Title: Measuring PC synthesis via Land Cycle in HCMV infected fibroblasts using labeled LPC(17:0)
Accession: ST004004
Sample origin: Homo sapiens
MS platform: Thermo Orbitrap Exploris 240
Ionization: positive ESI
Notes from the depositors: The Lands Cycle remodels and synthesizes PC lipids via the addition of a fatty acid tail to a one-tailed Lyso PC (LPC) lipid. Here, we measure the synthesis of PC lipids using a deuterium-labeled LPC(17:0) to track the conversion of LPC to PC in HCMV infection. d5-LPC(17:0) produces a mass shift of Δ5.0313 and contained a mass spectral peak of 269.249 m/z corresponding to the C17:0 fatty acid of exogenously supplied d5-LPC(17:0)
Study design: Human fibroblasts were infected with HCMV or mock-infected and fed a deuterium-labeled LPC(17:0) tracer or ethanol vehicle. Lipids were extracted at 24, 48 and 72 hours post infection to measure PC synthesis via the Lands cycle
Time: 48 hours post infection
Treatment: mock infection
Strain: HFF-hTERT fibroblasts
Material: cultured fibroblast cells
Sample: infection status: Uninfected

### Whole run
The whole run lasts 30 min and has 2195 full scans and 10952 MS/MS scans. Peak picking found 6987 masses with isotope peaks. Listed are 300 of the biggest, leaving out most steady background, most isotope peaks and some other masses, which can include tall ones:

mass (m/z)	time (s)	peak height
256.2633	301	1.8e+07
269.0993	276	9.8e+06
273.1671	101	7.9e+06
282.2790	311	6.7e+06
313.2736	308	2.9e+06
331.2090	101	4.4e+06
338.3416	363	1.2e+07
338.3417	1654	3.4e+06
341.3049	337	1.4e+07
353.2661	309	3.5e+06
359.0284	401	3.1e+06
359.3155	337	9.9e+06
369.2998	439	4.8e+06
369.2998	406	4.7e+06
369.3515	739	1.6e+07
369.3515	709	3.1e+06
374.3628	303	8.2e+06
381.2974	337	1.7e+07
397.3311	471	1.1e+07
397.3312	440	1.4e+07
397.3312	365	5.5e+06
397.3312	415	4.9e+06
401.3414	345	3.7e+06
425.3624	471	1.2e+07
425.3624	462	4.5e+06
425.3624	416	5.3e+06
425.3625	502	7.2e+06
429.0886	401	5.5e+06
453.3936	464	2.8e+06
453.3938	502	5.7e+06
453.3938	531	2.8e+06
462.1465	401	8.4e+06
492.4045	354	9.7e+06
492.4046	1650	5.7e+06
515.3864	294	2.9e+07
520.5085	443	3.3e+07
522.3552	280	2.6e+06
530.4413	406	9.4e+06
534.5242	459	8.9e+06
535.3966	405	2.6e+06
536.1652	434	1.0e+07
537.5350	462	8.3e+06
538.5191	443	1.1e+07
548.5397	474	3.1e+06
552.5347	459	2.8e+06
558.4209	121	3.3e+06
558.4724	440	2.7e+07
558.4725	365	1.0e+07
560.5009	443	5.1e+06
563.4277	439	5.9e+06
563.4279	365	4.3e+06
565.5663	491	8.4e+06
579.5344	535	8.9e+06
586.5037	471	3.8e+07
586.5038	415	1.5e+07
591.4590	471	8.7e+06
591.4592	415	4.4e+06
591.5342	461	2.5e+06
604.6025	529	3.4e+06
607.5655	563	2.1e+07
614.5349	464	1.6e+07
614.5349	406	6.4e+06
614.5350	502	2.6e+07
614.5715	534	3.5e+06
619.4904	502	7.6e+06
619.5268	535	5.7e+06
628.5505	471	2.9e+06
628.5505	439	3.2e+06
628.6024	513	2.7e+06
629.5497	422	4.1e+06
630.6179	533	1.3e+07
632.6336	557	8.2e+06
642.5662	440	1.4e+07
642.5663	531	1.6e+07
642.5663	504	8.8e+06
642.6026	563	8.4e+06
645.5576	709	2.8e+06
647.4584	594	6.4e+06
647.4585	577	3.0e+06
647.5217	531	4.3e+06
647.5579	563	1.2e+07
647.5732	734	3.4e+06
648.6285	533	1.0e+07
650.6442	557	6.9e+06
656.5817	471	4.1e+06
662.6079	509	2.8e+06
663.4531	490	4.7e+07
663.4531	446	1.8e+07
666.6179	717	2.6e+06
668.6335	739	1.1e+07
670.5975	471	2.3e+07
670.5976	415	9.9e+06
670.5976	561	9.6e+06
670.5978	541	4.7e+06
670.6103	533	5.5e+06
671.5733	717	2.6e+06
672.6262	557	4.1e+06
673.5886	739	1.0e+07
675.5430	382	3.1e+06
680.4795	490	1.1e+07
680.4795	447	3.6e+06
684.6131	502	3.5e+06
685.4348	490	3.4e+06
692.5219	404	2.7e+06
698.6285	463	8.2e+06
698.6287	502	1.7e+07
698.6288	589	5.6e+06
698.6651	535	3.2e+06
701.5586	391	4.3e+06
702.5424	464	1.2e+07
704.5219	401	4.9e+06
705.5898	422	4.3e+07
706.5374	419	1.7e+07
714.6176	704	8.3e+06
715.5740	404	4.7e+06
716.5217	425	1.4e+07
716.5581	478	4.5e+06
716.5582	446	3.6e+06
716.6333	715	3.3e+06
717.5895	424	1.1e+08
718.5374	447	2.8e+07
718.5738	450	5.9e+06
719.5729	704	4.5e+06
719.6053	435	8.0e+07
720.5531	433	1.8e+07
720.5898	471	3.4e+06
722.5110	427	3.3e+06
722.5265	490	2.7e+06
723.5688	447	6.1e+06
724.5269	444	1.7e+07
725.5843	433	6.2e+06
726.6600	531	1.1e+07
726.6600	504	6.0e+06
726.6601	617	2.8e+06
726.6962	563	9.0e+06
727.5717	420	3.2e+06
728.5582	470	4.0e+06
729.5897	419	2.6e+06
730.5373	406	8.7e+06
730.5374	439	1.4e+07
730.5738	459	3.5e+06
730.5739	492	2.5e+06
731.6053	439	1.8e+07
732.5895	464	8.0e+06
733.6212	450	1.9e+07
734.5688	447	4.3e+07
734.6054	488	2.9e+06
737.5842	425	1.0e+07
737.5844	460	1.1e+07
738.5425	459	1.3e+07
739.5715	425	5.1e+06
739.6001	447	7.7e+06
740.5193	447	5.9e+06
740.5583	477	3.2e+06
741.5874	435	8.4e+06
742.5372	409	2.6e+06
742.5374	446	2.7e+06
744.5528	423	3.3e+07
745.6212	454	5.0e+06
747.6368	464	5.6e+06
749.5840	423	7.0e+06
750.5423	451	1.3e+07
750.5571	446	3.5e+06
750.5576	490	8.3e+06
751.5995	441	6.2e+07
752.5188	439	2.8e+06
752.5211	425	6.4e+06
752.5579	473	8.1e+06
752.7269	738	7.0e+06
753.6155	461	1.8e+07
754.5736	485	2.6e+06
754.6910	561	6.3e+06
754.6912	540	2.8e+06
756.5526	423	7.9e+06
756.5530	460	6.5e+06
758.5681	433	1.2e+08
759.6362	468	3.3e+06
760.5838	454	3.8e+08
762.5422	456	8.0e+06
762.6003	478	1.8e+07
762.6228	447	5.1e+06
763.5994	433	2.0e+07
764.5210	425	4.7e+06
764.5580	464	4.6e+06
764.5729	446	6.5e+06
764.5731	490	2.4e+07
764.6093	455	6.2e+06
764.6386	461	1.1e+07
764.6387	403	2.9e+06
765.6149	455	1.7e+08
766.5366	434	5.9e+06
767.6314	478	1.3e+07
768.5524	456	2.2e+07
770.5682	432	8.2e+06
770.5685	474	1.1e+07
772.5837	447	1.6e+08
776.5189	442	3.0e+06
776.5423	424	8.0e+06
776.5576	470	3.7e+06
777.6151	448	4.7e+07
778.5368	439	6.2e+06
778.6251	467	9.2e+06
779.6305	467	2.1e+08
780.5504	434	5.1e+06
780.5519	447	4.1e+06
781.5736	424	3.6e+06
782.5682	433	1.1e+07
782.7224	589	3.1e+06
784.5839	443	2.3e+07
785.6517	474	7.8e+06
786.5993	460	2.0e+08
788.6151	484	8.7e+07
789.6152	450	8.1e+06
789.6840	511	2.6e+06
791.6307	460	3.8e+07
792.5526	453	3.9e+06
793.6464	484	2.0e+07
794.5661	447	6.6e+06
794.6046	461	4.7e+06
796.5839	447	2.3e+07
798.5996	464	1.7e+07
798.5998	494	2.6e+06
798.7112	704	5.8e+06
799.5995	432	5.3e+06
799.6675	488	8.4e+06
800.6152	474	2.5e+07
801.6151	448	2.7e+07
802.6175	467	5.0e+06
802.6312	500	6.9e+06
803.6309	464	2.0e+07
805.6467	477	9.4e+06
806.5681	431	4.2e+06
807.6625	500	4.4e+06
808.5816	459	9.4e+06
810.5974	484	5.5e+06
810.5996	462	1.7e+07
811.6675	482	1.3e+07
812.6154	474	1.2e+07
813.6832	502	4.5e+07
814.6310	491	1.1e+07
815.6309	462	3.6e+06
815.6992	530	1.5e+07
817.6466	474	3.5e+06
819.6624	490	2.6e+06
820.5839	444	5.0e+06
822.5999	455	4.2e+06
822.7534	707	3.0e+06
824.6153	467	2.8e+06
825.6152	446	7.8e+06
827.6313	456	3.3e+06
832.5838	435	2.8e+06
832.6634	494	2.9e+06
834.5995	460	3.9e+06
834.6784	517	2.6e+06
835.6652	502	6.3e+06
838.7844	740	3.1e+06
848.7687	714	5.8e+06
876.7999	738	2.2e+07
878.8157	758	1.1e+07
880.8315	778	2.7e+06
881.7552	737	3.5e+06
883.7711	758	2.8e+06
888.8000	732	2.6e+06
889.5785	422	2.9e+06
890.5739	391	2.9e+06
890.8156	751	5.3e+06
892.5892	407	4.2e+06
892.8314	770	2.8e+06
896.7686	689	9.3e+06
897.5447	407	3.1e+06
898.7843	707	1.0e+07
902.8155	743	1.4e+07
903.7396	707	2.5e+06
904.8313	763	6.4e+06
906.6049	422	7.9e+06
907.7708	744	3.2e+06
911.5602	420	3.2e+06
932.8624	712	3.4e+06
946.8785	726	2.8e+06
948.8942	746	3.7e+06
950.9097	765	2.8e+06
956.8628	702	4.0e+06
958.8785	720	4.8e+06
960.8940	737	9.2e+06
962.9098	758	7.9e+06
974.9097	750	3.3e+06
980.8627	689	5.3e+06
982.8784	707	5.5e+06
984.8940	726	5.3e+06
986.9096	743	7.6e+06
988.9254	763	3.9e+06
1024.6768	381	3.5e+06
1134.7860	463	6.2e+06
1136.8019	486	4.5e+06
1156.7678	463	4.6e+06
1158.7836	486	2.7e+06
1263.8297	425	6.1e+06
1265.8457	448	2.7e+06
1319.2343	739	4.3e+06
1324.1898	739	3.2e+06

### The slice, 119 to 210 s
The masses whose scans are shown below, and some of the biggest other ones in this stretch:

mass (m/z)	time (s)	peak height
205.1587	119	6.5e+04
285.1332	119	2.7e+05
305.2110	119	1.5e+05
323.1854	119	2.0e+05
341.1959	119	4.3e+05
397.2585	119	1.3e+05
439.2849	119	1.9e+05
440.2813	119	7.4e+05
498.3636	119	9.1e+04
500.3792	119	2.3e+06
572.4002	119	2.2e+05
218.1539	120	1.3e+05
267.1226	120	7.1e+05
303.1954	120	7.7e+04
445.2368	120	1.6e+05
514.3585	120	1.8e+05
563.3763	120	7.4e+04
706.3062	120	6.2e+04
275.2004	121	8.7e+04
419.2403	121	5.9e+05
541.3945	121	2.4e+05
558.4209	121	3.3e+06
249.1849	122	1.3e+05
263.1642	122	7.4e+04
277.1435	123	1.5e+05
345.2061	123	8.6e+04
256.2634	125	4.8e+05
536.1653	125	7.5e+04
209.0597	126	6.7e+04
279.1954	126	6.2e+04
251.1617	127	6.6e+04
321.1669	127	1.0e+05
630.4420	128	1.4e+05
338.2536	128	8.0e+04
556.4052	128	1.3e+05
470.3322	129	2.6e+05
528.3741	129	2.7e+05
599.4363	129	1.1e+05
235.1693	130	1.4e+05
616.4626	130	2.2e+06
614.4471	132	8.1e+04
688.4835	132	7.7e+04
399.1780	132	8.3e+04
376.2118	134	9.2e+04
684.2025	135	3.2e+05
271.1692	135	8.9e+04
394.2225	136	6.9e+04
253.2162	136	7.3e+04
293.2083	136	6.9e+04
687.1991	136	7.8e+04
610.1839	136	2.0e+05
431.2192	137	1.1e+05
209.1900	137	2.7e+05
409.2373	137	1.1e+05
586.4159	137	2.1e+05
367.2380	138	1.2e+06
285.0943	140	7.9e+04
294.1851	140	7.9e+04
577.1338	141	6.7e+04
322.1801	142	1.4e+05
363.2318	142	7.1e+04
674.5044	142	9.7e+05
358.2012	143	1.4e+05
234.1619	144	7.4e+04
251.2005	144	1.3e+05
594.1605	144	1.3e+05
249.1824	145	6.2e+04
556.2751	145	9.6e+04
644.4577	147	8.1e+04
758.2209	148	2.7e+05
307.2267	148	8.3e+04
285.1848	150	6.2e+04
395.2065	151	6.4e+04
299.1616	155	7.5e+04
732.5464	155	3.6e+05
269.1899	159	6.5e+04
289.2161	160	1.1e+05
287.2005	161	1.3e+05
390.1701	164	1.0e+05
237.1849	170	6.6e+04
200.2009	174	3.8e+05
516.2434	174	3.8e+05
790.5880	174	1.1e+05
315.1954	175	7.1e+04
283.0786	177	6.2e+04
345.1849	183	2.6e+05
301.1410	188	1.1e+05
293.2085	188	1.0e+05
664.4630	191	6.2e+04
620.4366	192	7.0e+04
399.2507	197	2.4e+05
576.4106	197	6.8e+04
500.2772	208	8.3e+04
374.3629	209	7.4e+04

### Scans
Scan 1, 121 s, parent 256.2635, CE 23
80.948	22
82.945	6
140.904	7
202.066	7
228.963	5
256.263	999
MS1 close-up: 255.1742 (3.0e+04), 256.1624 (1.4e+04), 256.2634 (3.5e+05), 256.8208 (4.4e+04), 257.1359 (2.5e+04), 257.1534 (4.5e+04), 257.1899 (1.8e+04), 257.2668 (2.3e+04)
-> Tentative composition C16H34NO+.

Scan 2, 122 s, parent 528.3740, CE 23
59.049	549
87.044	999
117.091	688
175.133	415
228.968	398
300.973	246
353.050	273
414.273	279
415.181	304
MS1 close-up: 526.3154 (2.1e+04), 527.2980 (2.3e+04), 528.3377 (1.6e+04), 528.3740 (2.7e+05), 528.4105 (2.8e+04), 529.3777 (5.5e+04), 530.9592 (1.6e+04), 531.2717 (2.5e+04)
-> Likely formula C25H50O10 ([M+NH4]+, ion C25H54NO10+). Confidence 0.84.
Fragment ions:
- m/z 175.133 C9H19O3+
- m/z 117.091 C6H13O2+
- m/z 87.044 C4H7O2+
- m/z 59.049 C3H7O+

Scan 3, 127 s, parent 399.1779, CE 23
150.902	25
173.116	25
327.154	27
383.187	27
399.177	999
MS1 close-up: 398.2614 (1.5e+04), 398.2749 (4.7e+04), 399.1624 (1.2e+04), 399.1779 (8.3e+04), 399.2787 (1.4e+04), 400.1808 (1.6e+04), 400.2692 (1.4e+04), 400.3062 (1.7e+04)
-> Tentative composition C21H28NaO6+. This scan alone may not settle the call.

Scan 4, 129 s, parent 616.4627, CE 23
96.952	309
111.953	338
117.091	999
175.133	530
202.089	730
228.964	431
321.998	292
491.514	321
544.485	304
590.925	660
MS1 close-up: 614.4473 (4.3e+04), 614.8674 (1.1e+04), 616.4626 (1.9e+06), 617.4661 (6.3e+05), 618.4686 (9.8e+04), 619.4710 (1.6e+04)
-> Tentative composition C30H66NO11+. This scan alone may not settle the call. Much of the strong signal is not assigned to this ion.

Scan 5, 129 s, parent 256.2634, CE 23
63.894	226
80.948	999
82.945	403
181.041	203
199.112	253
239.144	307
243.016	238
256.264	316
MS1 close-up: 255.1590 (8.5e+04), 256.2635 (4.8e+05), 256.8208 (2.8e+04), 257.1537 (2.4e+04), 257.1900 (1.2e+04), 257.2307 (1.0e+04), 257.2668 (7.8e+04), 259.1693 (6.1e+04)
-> Tentative composition C16H34NO+. Much of the strong signal is not assigned to this ion.

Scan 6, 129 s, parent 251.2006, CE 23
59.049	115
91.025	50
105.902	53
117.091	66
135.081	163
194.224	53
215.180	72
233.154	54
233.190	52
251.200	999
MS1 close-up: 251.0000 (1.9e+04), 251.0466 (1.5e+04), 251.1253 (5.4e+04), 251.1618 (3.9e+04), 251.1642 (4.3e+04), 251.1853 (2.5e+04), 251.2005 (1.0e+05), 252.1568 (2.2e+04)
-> Tentative composition C16H27O2+. Confidence 0.71. The spectrum may be mixed.
Fragment ions:
- m/z 251.200 C16H27O2+ (precursor)
- m/z 233.190 C16H25O+ (H2O lost)
- m/z 215.180 C16H23+ (2 H2O lost)
- m/z 135.081 C9H11O+ (C7H16O lost)
- m/z 117.091 C6H13O2+ (C10H14 lost)
- m/z 59.049 C3H7O+ (C13H20O lost)

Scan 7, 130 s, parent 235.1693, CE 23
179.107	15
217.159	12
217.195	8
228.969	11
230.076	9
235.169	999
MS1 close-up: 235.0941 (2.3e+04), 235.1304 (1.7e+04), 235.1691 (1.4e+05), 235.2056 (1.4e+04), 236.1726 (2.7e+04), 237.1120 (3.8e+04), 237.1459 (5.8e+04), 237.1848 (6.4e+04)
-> Ion formula C15H23O2+; adduct and structure open.

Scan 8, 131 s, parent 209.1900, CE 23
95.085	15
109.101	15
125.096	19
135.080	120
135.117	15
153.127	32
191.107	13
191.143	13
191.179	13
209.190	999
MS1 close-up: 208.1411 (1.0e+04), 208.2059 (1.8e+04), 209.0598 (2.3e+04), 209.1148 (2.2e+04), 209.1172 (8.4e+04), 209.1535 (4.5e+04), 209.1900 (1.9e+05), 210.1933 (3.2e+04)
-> Likely formula C14H24O ([M+H]+, ion C14H25O+).

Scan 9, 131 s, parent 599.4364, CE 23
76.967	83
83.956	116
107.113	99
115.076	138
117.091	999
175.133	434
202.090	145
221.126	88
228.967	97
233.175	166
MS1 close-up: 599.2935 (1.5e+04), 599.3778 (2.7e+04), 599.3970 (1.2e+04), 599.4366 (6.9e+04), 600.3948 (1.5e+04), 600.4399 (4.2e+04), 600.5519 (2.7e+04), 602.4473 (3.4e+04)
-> [M+H]+ of C30H62O11, probably PPG (10), CC(O)COC(C)COC(C)COC(C)COC(C)COC(C)COC(C)COC(C)COC(C)COC(C)CO. This scan alone may not settle the call. Confidence 0.72.
Chance of each structure for C30H62O11 [M+H]+:
- 72% PPG (10), CC(O)COC(C)COC(C)COC(C)COC(C)COC(C)COC(C)COC(C)COC(C)COC(C)CO
- 28% not listed
Fragment ions:
- m/z 233.175 C12H25O4+
- m/z 175.133 C9H19O3+
- m/z 117.091 C6H13O2+
- m/z 115.076 C6H11O2+

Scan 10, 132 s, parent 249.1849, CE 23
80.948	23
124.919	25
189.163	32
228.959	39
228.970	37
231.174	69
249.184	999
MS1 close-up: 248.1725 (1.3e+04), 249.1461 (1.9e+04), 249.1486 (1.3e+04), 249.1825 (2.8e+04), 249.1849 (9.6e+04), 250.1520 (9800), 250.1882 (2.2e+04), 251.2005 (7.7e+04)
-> Tentative composition C16H25O2+.

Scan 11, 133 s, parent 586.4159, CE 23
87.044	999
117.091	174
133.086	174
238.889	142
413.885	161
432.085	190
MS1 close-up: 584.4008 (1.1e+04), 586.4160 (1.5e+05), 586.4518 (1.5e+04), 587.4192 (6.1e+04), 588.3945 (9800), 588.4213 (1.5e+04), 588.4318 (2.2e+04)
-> Candidate ion formulas, none certain: C28H60NO11+ 0.62. Top candidate: [M+NH4]+ of C28H56O11. Under C28H60NO11+: assigned product ions: 133.086 C6H13O3+, 117.091 C6H13O2+, 87.044 C4H7O2+.

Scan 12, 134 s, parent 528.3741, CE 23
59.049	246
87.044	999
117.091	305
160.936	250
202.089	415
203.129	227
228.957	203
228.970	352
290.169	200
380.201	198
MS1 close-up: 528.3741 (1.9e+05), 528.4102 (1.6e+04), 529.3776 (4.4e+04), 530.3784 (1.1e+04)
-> Likely formula C25H50O10 ([M+NH4]+, ion C25H54NO10+). This scan alone may not settle the call. Confidence 0.84.
Fragment ions:
- m/z 203.129 C10H19O4+
- m/z 117.091 C6H13O2+
- m/z 87.044 C4H7O2+
- m/z 59.049 C3H7O+

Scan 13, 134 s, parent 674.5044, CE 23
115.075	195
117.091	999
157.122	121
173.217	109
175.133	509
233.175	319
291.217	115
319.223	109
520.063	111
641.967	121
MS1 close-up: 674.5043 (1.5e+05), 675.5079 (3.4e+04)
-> [M+NH4]+ of C33H68O12; best candidate, uncertain: PPG (11), CC(O)COC(C)COC(C)COC(C)COC(C)COC(C)COC(C)COC(C)COC(C)COC(C)COC(C)CO. Confidence 0.68. Class: Organooxygen compounds.
Chance of each structure for C33H68O12 [M+NH4]+:
- 68% PPG (11), CC(O)COC(C)COC(C)COC(C)COC(C)COC(C)COC(C)COC(C)COC(C)COC(C)COC(C)CO
- 32% not listed
Fragment ions:
- m/z 291.217 C15H31O5+
- m/z 233.175 C12H25O4+
- m/z 175.133 C9H19O3+
- m/z 157.122 C9H17O2+
- m/z 117.091 C6H13O2+
- m/z 115.075 C6H11O2+

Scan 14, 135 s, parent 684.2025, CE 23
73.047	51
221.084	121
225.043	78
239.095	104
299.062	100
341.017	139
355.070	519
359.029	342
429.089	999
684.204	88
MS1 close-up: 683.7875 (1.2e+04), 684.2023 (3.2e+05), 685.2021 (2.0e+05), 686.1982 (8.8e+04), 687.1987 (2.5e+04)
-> Reads as siloxane background ion. Confidence 0.95.

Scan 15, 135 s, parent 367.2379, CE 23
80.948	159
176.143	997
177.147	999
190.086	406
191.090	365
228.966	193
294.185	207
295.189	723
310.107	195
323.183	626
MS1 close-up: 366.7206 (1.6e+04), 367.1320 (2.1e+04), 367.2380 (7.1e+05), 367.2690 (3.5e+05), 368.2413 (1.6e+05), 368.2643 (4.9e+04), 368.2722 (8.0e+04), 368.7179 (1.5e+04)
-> Tentative composition C23H31N2O2+. Much of the strong signal is not assigned to this ion.

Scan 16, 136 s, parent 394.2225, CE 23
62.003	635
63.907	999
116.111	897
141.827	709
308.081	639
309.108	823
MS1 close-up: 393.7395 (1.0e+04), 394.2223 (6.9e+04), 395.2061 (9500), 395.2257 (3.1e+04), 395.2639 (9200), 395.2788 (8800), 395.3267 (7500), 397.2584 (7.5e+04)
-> Tentative composition C21H32NO6+. This ion alone may not settle the call. Much of the strong signal is not assigned to this ion.

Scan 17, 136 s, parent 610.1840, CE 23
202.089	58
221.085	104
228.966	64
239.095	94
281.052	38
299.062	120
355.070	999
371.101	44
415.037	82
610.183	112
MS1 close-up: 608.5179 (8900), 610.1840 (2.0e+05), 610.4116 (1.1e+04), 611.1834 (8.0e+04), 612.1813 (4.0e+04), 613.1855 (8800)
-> Reads as siloxane background ion. Confidence 0.95.

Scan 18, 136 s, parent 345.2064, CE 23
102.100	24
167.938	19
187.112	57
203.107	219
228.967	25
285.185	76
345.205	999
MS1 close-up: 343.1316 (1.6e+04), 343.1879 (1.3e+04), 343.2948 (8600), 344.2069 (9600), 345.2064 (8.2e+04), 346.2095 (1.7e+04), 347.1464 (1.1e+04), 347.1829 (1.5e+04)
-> Tentative composition C21H29O4+. Confidence 0.83.
Fragment ions:
- m/z 345.205 C21H29O4+ (precursor)
- m/z 285.185 C19H25O2+ (C2H4O2 lost)
- m/z 203.107 C13H15O2+ (C8H14O2 lost)
- m/z 187.112 C13H15O+ (C8H14O3 lost)

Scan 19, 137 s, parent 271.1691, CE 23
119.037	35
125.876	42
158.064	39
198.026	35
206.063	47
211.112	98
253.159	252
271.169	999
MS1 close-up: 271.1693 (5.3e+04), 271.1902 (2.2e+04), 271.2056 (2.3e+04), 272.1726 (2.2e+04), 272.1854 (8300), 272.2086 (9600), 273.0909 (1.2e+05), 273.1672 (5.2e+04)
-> [M+H]+ of C18H22O2; best candidate, uncertain: Trenbolone, CC12C=CC3=C4CCC(=O)C=C4CCC3C1CCC2O. Confidence 0.52.
Chance of each structure for C18H22O2 [M+H]+:
- 52% Trenbolone, CC12C=CC3=C4CCC(=O)C=C4CCC3C1CCC2O
- 5% Dienedione, CC12CCC3=C4CCC(=O)C=C4CCC3C1CCC2=O
- 43% not listed
Fragment ions:
- m/z 271.169 C18H23O2+ (precursor)
- m/z 253.159 C18H21O+ (H2O lost)
- m/z 211.112 C15H15O+ (C3H8O lost)

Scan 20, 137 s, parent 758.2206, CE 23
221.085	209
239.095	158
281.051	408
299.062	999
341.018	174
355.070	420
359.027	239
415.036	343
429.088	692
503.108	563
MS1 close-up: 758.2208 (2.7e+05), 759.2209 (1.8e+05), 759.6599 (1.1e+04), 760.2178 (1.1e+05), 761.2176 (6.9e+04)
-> Unknown.

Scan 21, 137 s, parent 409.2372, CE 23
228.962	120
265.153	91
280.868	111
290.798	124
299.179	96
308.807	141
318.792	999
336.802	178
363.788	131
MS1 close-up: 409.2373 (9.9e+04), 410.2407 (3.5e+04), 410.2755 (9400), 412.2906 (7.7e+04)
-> Tentative composition C26H33O4+. This scan alone may not settle the call. Much of the strong signal is not assigned to this ion.

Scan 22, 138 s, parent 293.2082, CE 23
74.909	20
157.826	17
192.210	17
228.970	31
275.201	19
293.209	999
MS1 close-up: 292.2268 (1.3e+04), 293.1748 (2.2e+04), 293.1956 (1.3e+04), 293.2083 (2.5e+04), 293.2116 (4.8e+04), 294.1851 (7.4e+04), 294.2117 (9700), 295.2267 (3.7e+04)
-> Ion formula C16H30NaO3+; adduct and structure open. This ion alone may not settle the call. The spectrum may be mixed.

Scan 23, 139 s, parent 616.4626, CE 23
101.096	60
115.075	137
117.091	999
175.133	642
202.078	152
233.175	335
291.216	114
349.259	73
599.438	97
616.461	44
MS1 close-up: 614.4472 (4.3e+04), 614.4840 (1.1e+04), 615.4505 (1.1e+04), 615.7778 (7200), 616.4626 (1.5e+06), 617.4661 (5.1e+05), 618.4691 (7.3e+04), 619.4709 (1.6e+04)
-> Elutes with scan 9, and together they fit one molecule, C30H62O11, as [M+H]+ there and [M+NH4]+ here. [M+NH4]+ of C30H62O11: PPG (10), CC(O)COC(C)COC(C)COC(C)COC(C)COC(C)COC(C)COC(C)COC(C)COC(C)CO, or an isomer much like it. Confidence 0.93. Class: Organooxygen compounds.
Chance of each structure for C30H62O11 [M+NH4]+:
- 47% PPG (10), CC(O)COC(C)COC(C)COC(C)COC(C)COC(C)COC(C)COC(C)COC(C)COC(C)CO
- 10% CC(O)COC(C)COC(C)COC(C)COC(C)COCC(C)OCC(C)OCC(C)OCC(C)OCC(C)O
- 43% not listed
Fragment ions:
- m/z 616.461 C30H66NO11+ (precursor)
- m/z 599.438 C30H63O11+ (NH3 lost)
- m/z 291.216 C15H31O5+
- m/z 233.175 C12H25O4+
- m/z 175.133 C9H19O3+
- m/z 117.091 C6H13O2+
- m/z 115.075 C6H11O2+
- m/z 101.096 C6H13O+

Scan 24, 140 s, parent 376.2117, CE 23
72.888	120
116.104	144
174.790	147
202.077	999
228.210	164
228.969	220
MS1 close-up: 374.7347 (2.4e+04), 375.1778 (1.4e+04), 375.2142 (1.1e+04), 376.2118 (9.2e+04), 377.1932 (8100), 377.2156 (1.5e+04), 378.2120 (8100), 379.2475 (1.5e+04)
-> Candidate ion formulas, none certain: C21H30NO5+ 0.09.

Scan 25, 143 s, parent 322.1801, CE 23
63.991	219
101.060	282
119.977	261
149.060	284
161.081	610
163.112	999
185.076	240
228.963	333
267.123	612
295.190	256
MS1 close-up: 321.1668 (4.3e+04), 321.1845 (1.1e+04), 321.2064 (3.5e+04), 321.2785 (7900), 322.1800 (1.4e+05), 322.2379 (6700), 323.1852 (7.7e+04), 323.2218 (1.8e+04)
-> Not annotated.

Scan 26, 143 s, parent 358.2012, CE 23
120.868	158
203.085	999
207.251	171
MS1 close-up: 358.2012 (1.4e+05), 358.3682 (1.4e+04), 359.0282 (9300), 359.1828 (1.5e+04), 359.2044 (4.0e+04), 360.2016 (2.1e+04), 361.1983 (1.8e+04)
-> Tentative composition C21H28NO4+. This scan alone may not settle the call. Much of the strong signal is not assigned to this ion.

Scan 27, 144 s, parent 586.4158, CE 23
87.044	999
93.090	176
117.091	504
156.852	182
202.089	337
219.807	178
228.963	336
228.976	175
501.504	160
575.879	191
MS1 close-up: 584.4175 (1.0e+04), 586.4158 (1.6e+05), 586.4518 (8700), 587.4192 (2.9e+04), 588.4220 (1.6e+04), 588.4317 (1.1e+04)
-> No annotation.

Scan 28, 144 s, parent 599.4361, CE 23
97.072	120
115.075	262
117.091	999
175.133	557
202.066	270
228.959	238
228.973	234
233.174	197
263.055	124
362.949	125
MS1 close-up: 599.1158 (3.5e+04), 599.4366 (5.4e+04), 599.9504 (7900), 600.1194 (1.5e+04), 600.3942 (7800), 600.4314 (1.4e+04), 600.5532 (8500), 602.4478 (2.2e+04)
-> [M+H]+ of C30H62O11, probably PPG (10), CC(O)COC(C)COC(C)COC(C)COC(C)COC(C)COC(C)COC(C)COC(C)COC(C)CO. Confidence 0.81. Class: Organooxygen compounds. The spectrum may be mixed.
Chance of each structure for C30H62O11 [M+H]+:
- 81% PPG (10), CC(O)COC(C)COC(C)COC(C)COC(C)COC(C)COC(C)COC(C)COC(C)COC(C)CO
- 14% CC(O)COC(C)COC(C)COC(C)COC(C)COCC(C)OCC(C)OCC(C)OCC(C)OCC(C)O
- 5% not listed
Fragment ions:
- m/z 233.174 C12H25O4+
- m/z 175.133 C9H19O3+
- m/z 117.091 C6H13O2+
- m/z 115.075 C6H11O2+

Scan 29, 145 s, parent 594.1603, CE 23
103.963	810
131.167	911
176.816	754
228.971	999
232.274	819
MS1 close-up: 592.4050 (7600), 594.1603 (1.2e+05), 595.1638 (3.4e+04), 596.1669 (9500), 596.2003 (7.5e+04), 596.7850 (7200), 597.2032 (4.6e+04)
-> Tentative composition C30H28NO12+. This scan alone may not settle the call. Much of the strong signal is not assigned to this ion.

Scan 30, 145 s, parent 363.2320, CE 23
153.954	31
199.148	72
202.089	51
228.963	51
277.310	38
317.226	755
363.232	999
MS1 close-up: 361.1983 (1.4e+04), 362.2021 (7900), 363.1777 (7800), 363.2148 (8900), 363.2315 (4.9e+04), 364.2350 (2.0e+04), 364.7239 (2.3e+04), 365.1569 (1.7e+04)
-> Tentative composition C25H31O2+. Confidence 0.83.
Fragment ions:
- m/z 363.232 C25H31O2+ (precursor)
- m/z 317.226 C24H29+ (CH2O2 lost)
- m/z 199.148 C15H19+ (C10H12O2 lost)

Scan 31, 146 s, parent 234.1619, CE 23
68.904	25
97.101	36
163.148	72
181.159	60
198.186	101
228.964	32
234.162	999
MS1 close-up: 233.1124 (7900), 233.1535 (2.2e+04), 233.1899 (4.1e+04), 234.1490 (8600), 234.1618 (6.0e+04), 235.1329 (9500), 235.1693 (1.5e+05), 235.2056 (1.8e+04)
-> Tentative composition C12H25ClNO+. This scan alone may not settle the call.

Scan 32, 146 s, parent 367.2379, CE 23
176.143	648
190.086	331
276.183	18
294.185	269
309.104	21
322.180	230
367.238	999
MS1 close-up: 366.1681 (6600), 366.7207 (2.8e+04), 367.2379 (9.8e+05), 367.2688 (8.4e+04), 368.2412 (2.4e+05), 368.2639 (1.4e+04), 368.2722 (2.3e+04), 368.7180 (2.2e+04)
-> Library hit: 2-Benzyl-2-dimethylamino-1-(4-morpholinophenyl)-1-butanone; C23H30N2O2; [M+H]+; CCC(Cc1ccccc1)(C(=O)c1ccc(N2CCOCC2)cc1)N(C)C.
Fragment ions:
- m/z 367.238 C23H31N2O2+ (precursor)
- m/z 322.180 C21H24NO2+ (C2H7N lost)
- m/z 294.185 C20H24NO+ (C3H7NO lost)
- m/z 190.086 C11H12NO2+ (piece *C(=O)c1ccc(N2CCOCC2)cc1)
- m/z 176.143 C12H18N+ (piece *C(CC)(Cc1ccccc1)N(C)C)

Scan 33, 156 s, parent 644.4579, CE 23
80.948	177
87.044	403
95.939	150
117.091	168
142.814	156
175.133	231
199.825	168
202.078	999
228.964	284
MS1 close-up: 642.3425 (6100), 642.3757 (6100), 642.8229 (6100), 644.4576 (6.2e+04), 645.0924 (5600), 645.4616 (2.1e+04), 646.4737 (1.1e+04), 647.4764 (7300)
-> Tentative composition C31H66NO12+. The call may need more than this one scan. Confidence 0.68.
Fragment ions:
- m/z 202.078 C16H10+•
- m/z 175.133 C9H19O3+
- m/z 117.091 C6H13O2+
- m/z 87.044 C4H7O2+

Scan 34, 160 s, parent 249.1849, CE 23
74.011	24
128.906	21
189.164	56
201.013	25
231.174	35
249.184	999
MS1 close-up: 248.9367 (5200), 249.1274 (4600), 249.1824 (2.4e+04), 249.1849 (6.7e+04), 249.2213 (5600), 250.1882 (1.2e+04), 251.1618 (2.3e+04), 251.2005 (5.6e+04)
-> Ion formula C16H25O2+; adduct and structure open. Confidence 0.98.
Chance of each structure for C16H26O3 [M+H-H2O]+:
- 7% CC1(C)CCCC2(C)C1CC(O)C1(C)OC(=O)CC21
- 4% CC1=CCCC2C(C)(CC(=O)O)C(C)CC(O)C12C
- 89% not listed
Fragment ions:
- m/z 249.184 C16H25O2+ (precursor)
- m/z 231.174 C16H23O+ (H2O lost)
- m/z 189.164 C14H21+ (C2H4O2 lost)

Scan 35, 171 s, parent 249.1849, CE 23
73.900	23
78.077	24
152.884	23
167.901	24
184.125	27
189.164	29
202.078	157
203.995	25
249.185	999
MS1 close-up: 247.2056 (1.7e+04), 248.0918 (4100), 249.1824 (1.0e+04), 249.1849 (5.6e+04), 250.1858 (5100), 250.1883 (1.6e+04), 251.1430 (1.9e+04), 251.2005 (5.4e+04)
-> Tentative composition C16H25O2+. This scan alone may not settle the call.

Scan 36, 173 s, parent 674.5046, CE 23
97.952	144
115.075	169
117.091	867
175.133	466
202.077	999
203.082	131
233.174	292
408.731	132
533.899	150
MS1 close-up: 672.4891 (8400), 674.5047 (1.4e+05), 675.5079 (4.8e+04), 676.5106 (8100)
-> Tentatively PPG (11), CC(O)COC(C)COC(C)COC(C)COC(C)COC(C)COC(C)COC(C)COC(C)COC(C)COC(C)CO or a related isomer (C33H68O12, [M+NH4]+). Confidence 0.68.
Chance of each structure for C33H68O12 [M+NH4]+:
- 10% PPG (11), CC(O)COC(C)COC(C)COC(C)COC(C)COC(C)COC(C)COC(C)COC(C)COC(C)COC(C)CO
- 90% not listed
Fragment ions:
- m/z 233.174 C12H25O4+
- m/z 202.077 C16H10+•
- m/z 175.133 C9H19O3+
- m/z 117.091 C6H13O2+
- m/z 115.075 C6H11O2+

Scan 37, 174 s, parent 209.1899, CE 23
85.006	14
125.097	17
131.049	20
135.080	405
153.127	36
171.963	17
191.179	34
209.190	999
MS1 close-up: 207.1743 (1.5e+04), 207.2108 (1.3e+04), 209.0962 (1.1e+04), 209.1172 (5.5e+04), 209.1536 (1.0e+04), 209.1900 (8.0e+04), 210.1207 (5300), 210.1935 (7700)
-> Likely formula C14H24O ([M+H]+, ion C14H25O+).

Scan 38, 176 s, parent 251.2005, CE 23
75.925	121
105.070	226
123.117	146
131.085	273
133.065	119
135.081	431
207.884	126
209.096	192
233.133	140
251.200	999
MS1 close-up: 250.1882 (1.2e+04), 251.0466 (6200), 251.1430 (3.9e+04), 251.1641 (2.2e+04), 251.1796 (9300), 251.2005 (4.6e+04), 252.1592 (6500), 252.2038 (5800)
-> Tentative composition C16H27O2+. Confidence 0.79. The spectrum may be mixed.
Fragment ions:
- m/z 251.200 C16H27O2+ (precursor)
- m/z 135.081 C9H11O+ (C7H16O lost)
- m/z 133.065 C9H9O+
- m/z 131.085 C10H11+
- m/z 123.117 C9H15+ (C7H12O2 lost)
- m/z 105.070 C8H9+ (C8H18O2 lost)

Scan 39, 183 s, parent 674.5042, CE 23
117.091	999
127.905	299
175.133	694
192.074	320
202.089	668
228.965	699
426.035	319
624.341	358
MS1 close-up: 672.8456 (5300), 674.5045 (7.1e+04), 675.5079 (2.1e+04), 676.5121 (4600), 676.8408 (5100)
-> Ion formula C33H72NO12+; adduct and structure open. This scan alone may not settle the call. Much of the strong signal is not assigned to this ion.

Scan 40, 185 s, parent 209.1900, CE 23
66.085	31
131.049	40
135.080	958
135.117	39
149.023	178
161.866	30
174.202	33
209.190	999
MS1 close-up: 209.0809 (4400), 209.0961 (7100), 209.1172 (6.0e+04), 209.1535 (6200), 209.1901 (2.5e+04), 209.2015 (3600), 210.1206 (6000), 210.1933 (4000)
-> Tentative composition C14H25O+. This scan alone may not settle the call. The spectrum may be mixed.

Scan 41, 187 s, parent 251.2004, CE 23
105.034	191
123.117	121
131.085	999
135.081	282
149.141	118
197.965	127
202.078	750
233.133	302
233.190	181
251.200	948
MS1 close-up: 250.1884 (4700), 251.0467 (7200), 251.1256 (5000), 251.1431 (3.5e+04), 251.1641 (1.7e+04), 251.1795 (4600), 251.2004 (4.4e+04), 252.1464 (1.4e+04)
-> Tentative composition C16H27O2+. This scan alone may not settle the call. Confidence 0.86. The spectrum may be mixed.
Fragment ions:
- m/z 251.200 C16H27O2+ (precursor)
- m/z 233.190 C16H25O+ (H2O lost)
- m/z 135.081 C9H11O+ (C7H16O lost)
- m/z 131.085 C10H11+
- m/z 123.117 C9H15+ (C7H12O2 lost)
- m/z 105.034 C7H5O+

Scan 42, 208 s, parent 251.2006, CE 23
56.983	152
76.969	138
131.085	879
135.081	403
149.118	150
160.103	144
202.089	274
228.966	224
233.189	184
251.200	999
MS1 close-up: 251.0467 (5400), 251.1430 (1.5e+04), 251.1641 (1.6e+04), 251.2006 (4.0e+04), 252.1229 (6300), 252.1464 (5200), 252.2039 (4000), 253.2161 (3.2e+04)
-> Tentative composition C16H27O2+. Confidence 0.68.
Chance of each structure for C16H26O2 [M+H]+:
- 7% CC(C)C1OC2CCCCC2(O)C2=CCCCC21 (in silico)
- 5% 1-oxacycloheptadec-8-yn-2-one, O=C1CCCCCC#CCCCCCCCCO1
- 88% not listed
Fragment ions:
- m/z 251.200 C16H27O2+ (precursor)
- m/z 135.081 C9H11O+ (C7H16O lost)
- m/z 131.085 C10H11+

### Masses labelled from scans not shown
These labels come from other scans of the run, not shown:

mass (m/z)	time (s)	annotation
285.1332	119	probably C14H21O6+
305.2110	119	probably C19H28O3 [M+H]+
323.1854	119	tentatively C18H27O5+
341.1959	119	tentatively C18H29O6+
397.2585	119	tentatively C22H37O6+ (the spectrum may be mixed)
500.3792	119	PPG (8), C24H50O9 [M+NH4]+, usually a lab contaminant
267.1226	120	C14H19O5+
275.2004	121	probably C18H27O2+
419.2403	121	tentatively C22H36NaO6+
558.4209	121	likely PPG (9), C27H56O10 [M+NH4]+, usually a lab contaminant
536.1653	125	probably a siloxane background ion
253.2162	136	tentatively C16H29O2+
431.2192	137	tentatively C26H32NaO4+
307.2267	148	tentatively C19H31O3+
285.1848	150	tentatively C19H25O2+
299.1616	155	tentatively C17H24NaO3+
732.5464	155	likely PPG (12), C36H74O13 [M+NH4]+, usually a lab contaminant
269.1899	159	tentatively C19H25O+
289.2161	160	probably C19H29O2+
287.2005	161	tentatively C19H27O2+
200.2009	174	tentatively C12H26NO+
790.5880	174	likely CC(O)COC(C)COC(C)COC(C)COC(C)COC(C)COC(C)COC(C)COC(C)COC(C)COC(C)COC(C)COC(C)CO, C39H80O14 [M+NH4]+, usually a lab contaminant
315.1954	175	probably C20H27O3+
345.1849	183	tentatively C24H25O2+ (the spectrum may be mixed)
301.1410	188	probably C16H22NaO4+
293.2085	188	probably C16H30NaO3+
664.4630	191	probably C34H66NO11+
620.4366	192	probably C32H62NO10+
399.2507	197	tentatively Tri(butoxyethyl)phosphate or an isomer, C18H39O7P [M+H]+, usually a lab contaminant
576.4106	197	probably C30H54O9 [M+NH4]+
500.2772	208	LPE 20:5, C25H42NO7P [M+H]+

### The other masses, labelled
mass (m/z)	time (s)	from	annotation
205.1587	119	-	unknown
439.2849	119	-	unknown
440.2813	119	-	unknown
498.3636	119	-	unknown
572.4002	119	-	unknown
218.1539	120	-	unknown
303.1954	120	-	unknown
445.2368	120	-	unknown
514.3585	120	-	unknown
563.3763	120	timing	probably [M+Na]+ of the molecule that gives 558.4209 (likely PPG (9)), usually a lab contaminant
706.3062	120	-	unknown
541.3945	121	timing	probably [M+H]+ of the molecule that gives 558.4209 (likely PPG (9)), usually a lab contaminant
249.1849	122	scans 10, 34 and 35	tentatively C16H25O2+
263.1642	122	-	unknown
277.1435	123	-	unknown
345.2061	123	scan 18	tentatively C21H29O4+
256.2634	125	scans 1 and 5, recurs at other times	tentatively C16H34NO+ (perhaps background, or a peak's tail)
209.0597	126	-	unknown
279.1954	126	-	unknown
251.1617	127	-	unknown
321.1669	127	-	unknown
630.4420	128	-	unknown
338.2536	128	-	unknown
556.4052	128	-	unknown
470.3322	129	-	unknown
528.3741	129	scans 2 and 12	probably C25H50O10 [M+NH4]+
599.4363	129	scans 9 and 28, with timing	probably [M+H]+ of the molecule that gives 616.4626 (PPG (10) or an isomer), usually a lab contaminant
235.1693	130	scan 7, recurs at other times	probably C15H23O2+ (perhaps background, or a peak's tail)
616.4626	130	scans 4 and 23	PPG (10) or an isomer, C30H62O11 [M+NH4]+, usually a lab contaminant
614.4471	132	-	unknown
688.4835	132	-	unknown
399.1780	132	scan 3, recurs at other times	tentatively C21H28NaO6+ (perhaps background, or a peak's tail)
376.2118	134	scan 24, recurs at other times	unknown (perhaps background, or a peak's tail)
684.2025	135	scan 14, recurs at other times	probably a siloxane background ion (perhaps background, or a peak's tail)
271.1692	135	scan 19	tentatively Trenbolone, C18H22O2 [M+H]+
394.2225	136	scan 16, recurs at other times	tentatively C21H32NO6+ (the spectrum may be mixed) (perhaps background, or a peak's tail)
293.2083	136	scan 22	probably C16H30NaO3+ (the spectrum may be mixed)
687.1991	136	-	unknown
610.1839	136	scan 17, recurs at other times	probably a siloxane background ion (perhaps background, or a peak's tail)
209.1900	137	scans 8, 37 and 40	probably C14H24O [M+H]+
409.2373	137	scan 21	tentatively C26H33O4+ (the spectrum may be mixed)
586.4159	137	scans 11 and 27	unknown
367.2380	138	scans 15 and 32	putatively 2-Benzyl-2-dimethylamino-1-(4-morpholinophenyl)-1-butanone, C23H30N2O2 [M+H]+, usually a lab contaminant
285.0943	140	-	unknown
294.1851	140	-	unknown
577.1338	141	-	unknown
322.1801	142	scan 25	unknown
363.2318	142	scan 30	tentatively C25H31O2+
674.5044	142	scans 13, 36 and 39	tentatively PPG (11), C33H68O12 [M+NH4]+, usually a lab contaminant
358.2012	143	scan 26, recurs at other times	tentatively C21H28NO4+ (the spectrum may be mixed) (perhaps background, or a peak's tail)
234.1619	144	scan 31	tentatively C12H25ClNO+
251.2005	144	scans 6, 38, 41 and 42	tentatively C16H27O2+ (the spectrum may be mixed)
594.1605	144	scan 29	tentatively C30H28NO12+ (the spectrum may be mixed)
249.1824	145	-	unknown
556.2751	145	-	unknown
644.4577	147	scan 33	tentatively C31H66NO12+
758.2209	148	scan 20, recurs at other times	unknown (perhaps background, or a peak's tail)
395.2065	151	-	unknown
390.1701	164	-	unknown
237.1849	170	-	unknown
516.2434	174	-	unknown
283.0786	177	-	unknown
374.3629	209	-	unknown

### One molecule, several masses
- At 121 s, 3 masses probably come from one molecule, likely PPG (9) (C27H56O10), usually a lab contaminant: 558.4209 [M+NH4]+, 541.3945 [M+H]+ and 563.3763 [M+Na]+.
- At 130 s, 2 masses probably come from one molecule, PPG (10) or an isomer (C30H62O11), usually a lab contaminant: 616.4626 [M+NH4]+ and 599.4363 [M+H]+.